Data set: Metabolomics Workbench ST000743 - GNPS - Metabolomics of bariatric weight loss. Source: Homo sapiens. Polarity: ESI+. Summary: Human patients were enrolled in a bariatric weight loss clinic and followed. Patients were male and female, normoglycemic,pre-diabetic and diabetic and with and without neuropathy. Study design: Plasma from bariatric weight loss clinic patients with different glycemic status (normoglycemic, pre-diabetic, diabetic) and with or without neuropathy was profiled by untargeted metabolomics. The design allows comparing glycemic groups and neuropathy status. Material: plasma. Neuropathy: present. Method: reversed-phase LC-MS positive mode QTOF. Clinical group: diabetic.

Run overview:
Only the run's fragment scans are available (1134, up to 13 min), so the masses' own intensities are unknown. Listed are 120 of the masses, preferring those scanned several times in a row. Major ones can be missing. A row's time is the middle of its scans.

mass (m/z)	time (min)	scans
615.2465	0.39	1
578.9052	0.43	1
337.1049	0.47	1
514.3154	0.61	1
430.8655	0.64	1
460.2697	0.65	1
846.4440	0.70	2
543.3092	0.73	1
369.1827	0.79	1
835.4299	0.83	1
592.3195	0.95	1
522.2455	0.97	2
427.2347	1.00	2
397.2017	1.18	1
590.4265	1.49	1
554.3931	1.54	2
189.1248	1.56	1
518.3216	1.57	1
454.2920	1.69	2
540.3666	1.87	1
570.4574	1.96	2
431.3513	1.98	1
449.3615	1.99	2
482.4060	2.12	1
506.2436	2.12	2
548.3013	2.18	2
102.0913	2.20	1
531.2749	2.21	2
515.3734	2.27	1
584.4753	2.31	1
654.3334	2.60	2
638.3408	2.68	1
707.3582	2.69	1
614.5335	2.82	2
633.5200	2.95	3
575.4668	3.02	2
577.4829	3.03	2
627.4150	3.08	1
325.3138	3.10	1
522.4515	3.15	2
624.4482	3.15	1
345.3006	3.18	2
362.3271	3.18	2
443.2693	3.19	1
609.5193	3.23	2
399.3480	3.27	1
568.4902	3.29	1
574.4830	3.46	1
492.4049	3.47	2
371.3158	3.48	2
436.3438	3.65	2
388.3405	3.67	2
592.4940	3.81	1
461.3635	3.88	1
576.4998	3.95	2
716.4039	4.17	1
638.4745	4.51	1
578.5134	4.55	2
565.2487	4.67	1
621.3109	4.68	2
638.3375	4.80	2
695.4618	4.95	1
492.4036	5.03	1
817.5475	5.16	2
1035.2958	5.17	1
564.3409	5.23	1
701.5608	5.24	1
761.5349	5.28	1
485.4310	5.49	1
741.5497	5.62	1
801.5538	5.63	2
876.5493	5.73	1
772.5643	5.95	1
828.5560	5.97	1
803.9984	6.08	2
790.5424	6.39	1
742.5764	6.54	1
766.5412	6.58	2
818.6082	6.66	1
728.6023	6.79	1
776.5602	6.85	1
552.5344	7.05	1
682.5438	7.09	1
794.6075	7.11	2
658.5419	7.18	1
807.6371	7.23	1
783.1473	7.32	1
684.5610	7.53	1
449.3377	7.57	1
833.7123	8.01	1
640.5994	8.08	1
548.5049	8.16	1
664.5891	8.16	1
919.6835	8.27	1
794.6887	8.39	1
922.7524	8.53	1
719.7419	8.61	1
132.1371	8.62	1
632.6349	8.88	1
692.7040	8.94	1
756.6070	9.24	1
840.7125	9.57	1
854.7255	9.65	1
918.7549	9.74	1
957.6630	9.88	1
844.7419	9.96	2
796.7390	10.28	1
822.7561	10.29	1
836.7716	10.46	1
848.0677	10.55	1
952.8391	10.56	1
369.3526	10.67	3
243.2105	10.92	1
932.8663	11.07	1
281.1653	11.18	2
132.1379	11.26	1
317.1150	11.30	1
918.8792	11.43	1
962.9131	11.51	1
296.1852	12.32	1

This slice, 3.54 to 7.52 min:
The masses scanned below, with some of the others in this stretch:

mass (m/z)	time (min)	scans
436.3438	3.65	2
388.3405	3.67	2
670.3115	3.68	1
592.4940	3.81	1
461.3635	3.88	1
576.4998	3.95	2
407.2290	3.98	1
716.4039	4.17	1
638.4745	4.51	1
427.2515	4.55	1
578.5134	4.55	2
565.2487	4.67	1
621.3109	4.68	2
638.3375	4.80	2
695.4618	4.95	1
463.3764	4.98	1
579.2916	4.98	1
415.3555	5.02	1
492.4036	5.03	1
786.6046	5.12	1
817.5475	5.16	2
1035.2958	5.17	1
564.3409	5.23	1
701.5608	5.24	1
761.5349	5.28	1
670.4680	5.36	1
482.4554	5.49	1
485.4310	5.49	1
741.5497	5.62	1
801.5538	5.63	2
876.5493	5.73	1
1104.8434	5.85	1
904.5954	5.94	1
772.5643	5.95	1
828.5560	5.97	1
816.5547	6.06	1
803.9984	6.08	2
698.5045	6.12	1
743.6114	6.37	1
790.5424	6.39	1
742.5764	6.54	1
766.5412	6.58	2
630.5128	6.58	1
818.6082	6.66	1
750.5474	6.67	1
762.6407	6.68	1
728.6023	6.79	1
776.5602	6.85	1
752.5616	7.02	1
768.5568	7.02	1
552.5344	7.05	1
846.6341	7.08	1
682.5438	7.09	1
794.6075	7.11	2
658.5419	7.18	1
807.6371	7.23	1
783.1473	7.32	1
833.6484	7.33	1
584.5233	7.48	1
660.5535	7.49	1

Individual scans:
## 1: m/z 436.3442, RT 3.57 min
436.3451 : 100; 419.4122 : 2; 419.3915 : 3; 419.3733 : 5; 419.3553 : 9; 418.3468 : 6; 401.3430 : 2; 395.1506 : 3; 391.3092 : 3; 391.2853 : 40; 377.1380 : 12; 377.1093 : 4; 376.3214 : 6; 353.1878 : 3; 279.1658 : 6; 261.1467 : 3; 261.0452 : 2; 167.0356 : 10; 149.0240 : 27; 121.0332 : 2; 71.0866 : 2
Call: Tentatively Diisononyl phthalate, CC(C)CCCCCCOC(=O)c1ccccc1C(=O)OCCCCCCC(C)C or a related isomer (C26H42O4, [M+NH4]+). This scan alone may not settle the call.
Assigned peaks: 436.3451 = C26H46NO4+ (precursor); 391.2853 = C24H39O4+ (C2H7N lost); 376.3214 = C24H42NO2+ (C2H4O2 lost); 149.0240 = C8H5O3+

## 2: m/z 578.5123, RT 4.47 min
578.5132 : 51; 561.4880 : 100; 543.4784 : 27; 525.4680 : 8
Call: Likely formula C36H64O4 ([M+NH4]+, ion C36H68NO4+). Class: Fatty Acyls.
Assigned peaks: 578.5132 = C36H68NO4+ (precursor); 561.4880 = C36H65O4+ (NH3 lost); 543.4784 = C36H63O3+ (H2O + NH3 lost); 525.4680 = C36H61O2+ (2 H2O + NH3 lost)

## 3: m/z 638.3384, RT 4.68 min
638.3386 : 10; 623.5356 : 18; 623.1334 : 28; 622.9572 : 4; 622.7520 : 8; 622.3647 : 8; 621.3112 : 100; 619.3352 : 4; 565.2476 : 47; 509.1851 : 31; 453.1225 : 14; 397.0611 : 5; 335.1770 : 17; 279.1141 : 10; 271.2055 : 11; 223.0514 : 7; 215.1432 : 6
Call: Tentative composition C33H54NO7P2+.
Assigned peaks: 638.3386 = C33H54NO7P2+ (precursor); 621.3112 = C33H51O7P2+ (NH3 lost); 565.2476 = C29H43O7P2+ (C4H11N lost); 509.1851 = C25H35O7P2+; 453.1225 = C21H27O7P2+; 397.0611 = C17H19O7P2+; 335.1770 = C19H28O3P+; 279.1141 = C15H20O3P+; 271.2055 = C19H27O+; 223.0514 = C11H12O3P+; 215.1432 = C15H19O+
Chance of each structure for C33H50O7P2 [M+NH4]+: CC(C)(C)c1ccc(OP2OCC3(CO2)COP(=O)(Oc2ccc(C(C)(C)C)cc2C(C)(C)C)OC3)c(C(C)(C)C)c1: 0.39; other: 0.61

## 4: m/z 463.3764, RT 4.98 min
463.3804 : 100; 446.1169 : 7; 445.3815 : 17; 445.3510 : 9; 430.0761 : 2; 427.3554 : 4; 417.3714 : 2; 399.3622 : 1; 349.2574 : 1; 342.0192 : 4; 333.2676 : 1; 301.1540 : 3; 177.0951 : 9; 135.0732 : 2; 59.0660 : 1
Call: Neutral losses: 2 H2O to 427.3554, CH2O2 to 417.3714.

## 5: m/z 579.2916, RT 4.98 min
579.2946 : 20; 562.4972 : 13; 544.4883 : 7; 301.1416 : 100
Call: Tentative composition C32H44NaO8+. This scan alone may not settle the call.

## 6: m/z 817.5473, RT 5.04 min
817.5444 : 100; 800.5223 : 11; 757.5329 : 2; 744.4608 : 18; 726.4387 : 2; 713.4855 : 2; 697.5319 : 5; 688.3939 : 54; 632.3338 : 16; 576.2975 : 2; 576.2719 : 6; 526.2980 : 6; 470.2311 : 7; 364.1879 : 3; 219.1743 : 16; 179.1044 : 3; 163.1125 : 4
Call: Neutral losses: NH3 to 800.5223. Low-mass fragments fit 163.1125 C11H15O+.

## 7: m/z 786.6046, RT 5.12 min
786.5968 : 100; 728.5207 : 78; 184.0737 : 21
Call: Tentative composition C44H85NO8P+.
Assigned peaks: 786.5968 = C44H85NO8P+ (precursor); 728.5207 = C40H75NO8P+ (C4H10 lost); 184.0737 = C5H15NO4P+

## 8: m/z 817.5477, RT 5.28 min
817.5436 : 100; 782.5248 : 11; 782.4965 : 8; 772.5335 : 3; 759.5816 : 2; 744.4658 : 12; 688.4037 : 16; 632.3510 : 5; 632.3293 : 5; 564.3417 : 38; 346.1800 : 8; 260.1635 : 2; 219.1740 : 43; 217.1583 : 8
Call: Likely formula C48H69N3O7 ([M+NH4]+, ion C48H73N4O7+). Class: Benzene and substituted derivatives.
Assigned peaks: 817.5436 = C48H73N4O7+ (precursor); 632.3293 = C36H46N3O7+; 564.3417 = C33H46N3O5+; 346.1800 = C23H24NO2+; 260.1635 = C16H22NO2+; 219.1740 = C15H23O+; 217.1583 = C15H21O+
Chance of each structure for C48H69N3O7 [M+NH4]+: CC(C)(C)c1cc(Cn2c(=O)n(Cc3cc(C(C)(C)C)c(O)c(C(C)(C)C)c3)c(=O)n(C(O)c3cc(C(C)(C)C)c(O)c(C(C)(C)C)c3)c2=O)cc(C(C)(C)C)c1O (in silico): 0.12; CC(C)(C)c1cc(Cn2c(=O)n(Cc3cc(C(C)(C)C)c(O)c(C(C)(C)C)c3)c(=O)n(Cc3cc(C(C)(C)C)c(O)c(C(C)(C)CO)c3)c2=O)cc(C(C)(C)C)c1O (in silico): 0.04; other: 0.84

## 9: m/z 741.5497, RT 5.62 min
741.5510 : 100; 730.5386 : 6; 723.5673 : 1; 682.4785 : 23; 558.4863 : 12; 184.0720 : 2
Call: Likely formula C39H79N2O7P ([M+Na]+, ion C39H79N2NaO7P+). Class: Sphingolipids.
Assigned peaks: 741.5510 = C39H79N2NaO7P+ (precursor); 682.4785 = C36H70NNaO7P+ (C3H9N lost)

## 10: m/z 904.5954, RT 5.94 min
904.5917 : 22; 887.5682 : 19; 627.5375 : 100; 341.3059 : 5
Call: Ion formula C47H87NO13P+; adduct and structure open.
Assigned peaks: 904.5917 = C47H87NO13P+ (precursor); 887.5682 = C47H84O13P+ (NH3 lost); 341.3059 = C21H41O3+

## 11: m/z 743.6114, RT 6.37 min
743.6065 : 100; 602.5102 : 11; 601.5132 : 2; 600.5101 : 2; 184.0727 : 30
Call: sphingomyelin; SM 37:2;O2; C42H83N2O6P; [M+H]+.
Assigned peaks: 743.6065 = C42H84N2O6P+ (precursor); 600.5101 = C35H71NO4P+; 184.0727 = C5H15NO4P+

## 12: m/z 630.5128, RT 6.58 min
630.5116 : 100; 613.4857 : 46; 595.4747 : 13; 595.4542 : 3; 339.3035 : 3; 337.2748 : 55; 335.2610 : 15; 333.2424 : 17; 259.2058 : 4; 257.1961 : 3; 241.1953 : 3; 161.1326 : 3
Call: Ion formula C39H68NO5+; adduct and structure open. Class: Glycerolipids.
Assigned peaks: 630.5116 = C39H68NO5+ (precursor); 613.4857 = C39H65O5+ (NH3 lost); 595.4747 = C39H63O4+ (H2O + NH3 lost); 339.3035 = C25H39+; 337.2748 = C21H37O3+; 335.2610 = C24H33N+•; 333.2424 = C21H33O3+; 259.2058 = C18H27O+; 241.1953 = C18H25+; 161.1326 = C12H17+

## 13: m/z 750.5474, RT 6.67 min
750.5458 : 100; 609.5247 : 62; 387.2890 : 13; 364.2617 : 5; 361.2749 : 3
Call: Ion formula C43H77NO7P+; adduct and structure open. Class: Glycerophospholipids.
Assigned peaks: 750.5458 = C43H77NO7P+ (precursor); 609.5247 = C41H69O3+; 387.2890 = C25H39O3+; 361.2749 = C23H37O3+

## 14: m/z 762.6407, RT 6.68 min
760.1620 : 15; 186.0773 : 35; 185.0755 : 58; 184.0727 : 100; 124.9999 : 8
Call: ether phosphatidylcholine; PC O-35:0; C43H88NO7P; [M+H]+.
Assigned peaks: 184.0727 = C5H15NO4P+; 124.9999 = C2H6O4P+

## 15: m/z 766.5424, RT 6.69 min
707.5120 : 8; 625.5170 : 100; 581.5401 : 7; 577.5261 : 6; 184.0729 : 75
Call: Ion formula C43H77NO8P+; adduct and structure open.

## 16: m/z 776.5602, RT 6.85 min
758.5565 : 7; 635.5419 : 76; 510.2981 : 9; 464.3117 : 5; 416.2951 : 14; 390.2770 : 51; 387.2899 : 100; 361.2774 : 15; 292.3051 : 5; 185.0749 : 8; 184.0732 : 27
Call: Ion formula C45H79NO7P+; adduct and structure open. Class: Glycerophospholipids.
Assigned peaks: 635.5419 = C43H71O3+; 510.2981 = C27H45NO6P+; 464.3117 = C23H47NO6P+; 387.2899 = C25H39O3+; 361.2774 = C26H35N+•; 184.0732 = C5H15NO4P+

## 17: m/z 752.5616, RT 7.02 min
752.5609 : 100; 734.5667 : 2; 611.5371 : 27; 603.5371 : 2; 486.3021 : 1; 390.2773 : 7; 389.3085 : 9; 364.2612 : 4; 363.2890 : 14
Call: Likely formula C43H78NO7P ([M+H]+, ion C43H79NO7P+). Class: Glycerophospholipids.
Assigned peaks: 752.5609 = C43H79NO7P+ (precursor); 611.5371 = C41H71O3+; 603.5371 = C39H71O4+; 389.3085 = C28H39N+•; 364.2612 = C18H39NO4P+; 363.2890 = C23H39O3+

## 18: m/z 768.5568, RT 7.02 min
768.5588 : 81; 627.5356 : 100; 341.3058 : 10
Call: Ion formula C43H79NO8P+; adduct and structure open. Class: Glycerophospholipids.
Assigned peaks: 768.5588 = C43H79NO8P+ (precursor); 627.5356 = C41H71O4+; 341.3058 = C21H41O3+

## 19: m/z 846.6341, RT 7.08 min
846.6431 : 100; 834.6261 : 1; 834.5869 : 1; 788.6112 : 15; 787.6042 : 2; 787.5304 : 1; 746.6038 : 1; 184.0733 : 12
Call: Level 3: PC O-42:7 | C50H88NO7P | [M+H]+.
Assigned peaks: 846.6431 = C50H89NO7P+ (precursor); 788.6112 = C48H85O6P+•; 787.6042 = C48H84O6P+ (C2H5NO lost); 184.0733 = C5H15NO4P+

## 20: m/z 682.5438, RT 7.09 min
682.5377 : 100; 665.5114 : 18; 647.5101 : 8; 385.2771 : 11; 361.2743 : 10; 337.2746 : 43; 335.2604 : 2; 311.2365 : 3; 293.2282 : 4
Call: Tentative composition C43H72NO5+.
Assigned peaks: 682.5377 = C43H72NO5+ (precursor); 665.5114 = C43H69O5+ (NH3 lost); 361.2743 = C23H37O3+; 337.2746 = C21H37O3+; 311.2365 = C22H31O+; 293.2282 = C22H29+

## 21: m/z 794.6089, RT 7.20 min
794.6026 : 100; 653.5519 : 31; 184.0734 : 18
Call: [M+H]+ of PC O-38:5, C46H84NO7P (rule-based lipid annotation).
Assigned peaks: 794.6026 = C46H85NO7P+ (precursor); 184.0734 = C5H15NO4P+

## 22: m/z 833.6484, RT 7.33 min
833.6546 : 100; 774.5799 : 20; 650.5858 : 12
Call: Likely the lipid SM 42:3;O2 (C47H91N2O6P, [M+Na]+).
Assigned peaks: 833.6546 = C47H91N2NaO6P+ (precursor); 774.5799 = C44H82NNaO6P+ (C3H9N lost)

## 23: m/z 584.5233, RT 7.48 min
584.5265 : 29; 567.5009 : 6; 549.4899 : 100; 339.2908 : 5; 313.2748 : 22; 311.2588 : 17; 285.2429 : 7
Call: DG 16:0_16:1, C35H66O5, [M+NH4]+; diacylglycerol by its class-specific fragments.
Assigned peaks: 584.5265 = C35H70NO5+ (precursor); 567.5009 = C35H67O5+ (NH3 lost); 549.4899 = C35H65O4+ (H2O + NH3 lost); 339.2908 = C21H39O3+; 313.2748 = C19H37O3+; 311.2588 = C19H35O3+; 285.2429 = C17H33O3+

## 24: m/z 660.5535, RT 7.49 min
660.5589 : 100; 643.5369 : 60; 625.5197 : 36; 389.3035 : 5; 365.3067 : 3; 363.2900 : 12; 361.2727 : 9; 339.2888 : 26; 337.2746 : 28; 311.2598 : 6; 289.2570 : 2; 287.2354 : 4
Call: [M+NH4]+ of DG 38:5, C41H70O5 (rule-based lipid annotation).
Assigned peaks: 660.5589 = C41H74NO5+ (precursor); 625.5197 = C41H69O4+ (H2O + NH3 lost); 389.3035 = C25H41O3+; 365.3067 = C23H41O3+; 363.2900 = C23H39O3+; 361.2727 = C23H37O3+; 339.2888 = C21H39O3+; 337.2746 = C21H37O3+; 311.2598 = C19H35O3+; 287.2354 = C20H31O+

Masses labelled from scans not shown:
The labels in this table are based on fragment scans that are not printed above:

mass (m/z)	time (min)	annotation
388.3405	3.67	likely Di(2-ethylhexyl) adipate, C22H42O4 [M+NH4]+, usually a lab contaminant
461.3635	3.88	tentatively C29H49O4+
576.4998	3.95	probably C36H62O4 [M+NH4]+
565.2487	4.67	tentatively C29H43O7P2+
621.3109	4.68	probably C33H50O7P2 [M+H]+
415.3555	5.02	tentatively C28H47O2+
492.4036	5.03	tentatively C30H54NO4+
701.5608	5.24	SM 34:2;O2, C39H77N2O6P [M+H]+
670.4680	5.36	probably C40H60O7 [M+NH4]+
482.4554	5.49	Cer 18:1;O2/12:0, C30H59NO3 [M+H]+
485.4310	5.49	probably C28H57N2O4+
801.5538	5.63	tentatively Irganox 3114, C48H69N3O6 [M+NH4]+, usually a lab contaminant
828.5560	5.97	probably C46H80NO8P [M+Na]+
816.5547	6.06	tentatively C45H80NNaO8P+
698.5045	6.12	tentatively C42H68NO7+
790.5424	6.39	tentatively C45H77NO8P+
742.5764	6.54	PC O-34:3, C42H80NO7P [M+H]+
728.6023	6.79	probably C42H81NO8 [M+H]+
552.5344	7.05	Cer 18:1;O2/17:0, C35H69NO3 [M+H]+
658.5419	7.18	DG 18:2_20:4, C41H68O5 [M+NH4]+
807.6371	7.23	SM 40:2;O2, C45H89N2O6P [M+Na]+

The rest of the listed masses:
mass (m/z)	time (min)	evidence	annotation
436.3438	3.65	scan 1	tentatively Diisononyl phthalate or an isomer, C26H42O4 [M+NH4]+, usually a lab contaminant
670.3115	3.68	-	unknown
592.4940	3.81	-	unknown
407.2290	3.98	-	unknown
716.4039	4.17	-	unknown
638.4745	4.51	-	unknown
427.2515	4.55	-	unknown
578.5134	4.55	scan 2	probably C36H64O4 [M+NH4]+
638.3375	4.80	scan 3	tentatively C33H54NO7P2+
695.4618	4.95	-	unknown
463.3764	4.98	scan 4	unknown
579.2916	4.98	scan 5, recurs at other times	tentatively C32H44NaO8+ (perhaps background, or a peak's tail)
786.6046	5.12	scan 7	tentatively C44H85NO8P+
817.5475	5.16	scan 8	probably C48H69N3O7 [M+NH4]+
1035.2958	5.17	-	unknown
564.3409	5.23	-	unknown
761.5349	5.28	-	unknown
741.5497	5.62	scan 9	probably C39H79N2O7P [M+Na]+
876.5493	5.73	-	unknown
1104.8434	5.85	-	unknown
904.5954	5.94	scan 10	C47H87NO13P+
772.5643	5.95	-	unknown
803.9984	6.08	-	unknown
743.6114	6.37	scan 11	SM 37:2;O2, C42H83N2O6P [M+H]+
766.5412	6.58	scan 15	probably C43H77NO8P+
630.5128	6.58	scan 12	C39H68NO5+
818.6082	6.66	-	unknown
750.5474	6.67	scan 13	C43H77NO7P+
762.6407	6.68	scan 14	PC O-35:0, C43H88NO7P [M+H]+
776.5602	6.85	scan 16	C45H79NO7P+
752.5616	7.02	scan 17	probably C43H78NO7P [M+H]+
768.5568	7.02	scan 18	C43H79NO8P+
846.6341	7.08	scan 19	PC O-42:7, C50H88NO7P [M+H]+
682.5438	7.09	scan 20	tentatively C43H72NO5+
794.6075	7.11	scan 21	PC O-38:5, C46H84NO7P [M+H]+
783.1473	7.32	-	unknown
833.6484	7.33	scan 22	likely SM 42:3;O2, C47H91N2O6P [M+Na]+
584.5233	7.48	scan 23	DG 16:0_16:1, C35H66O5 [M+NH4]+
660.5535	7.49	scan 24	DG 38:5, C41H70O5 [M+NH4]+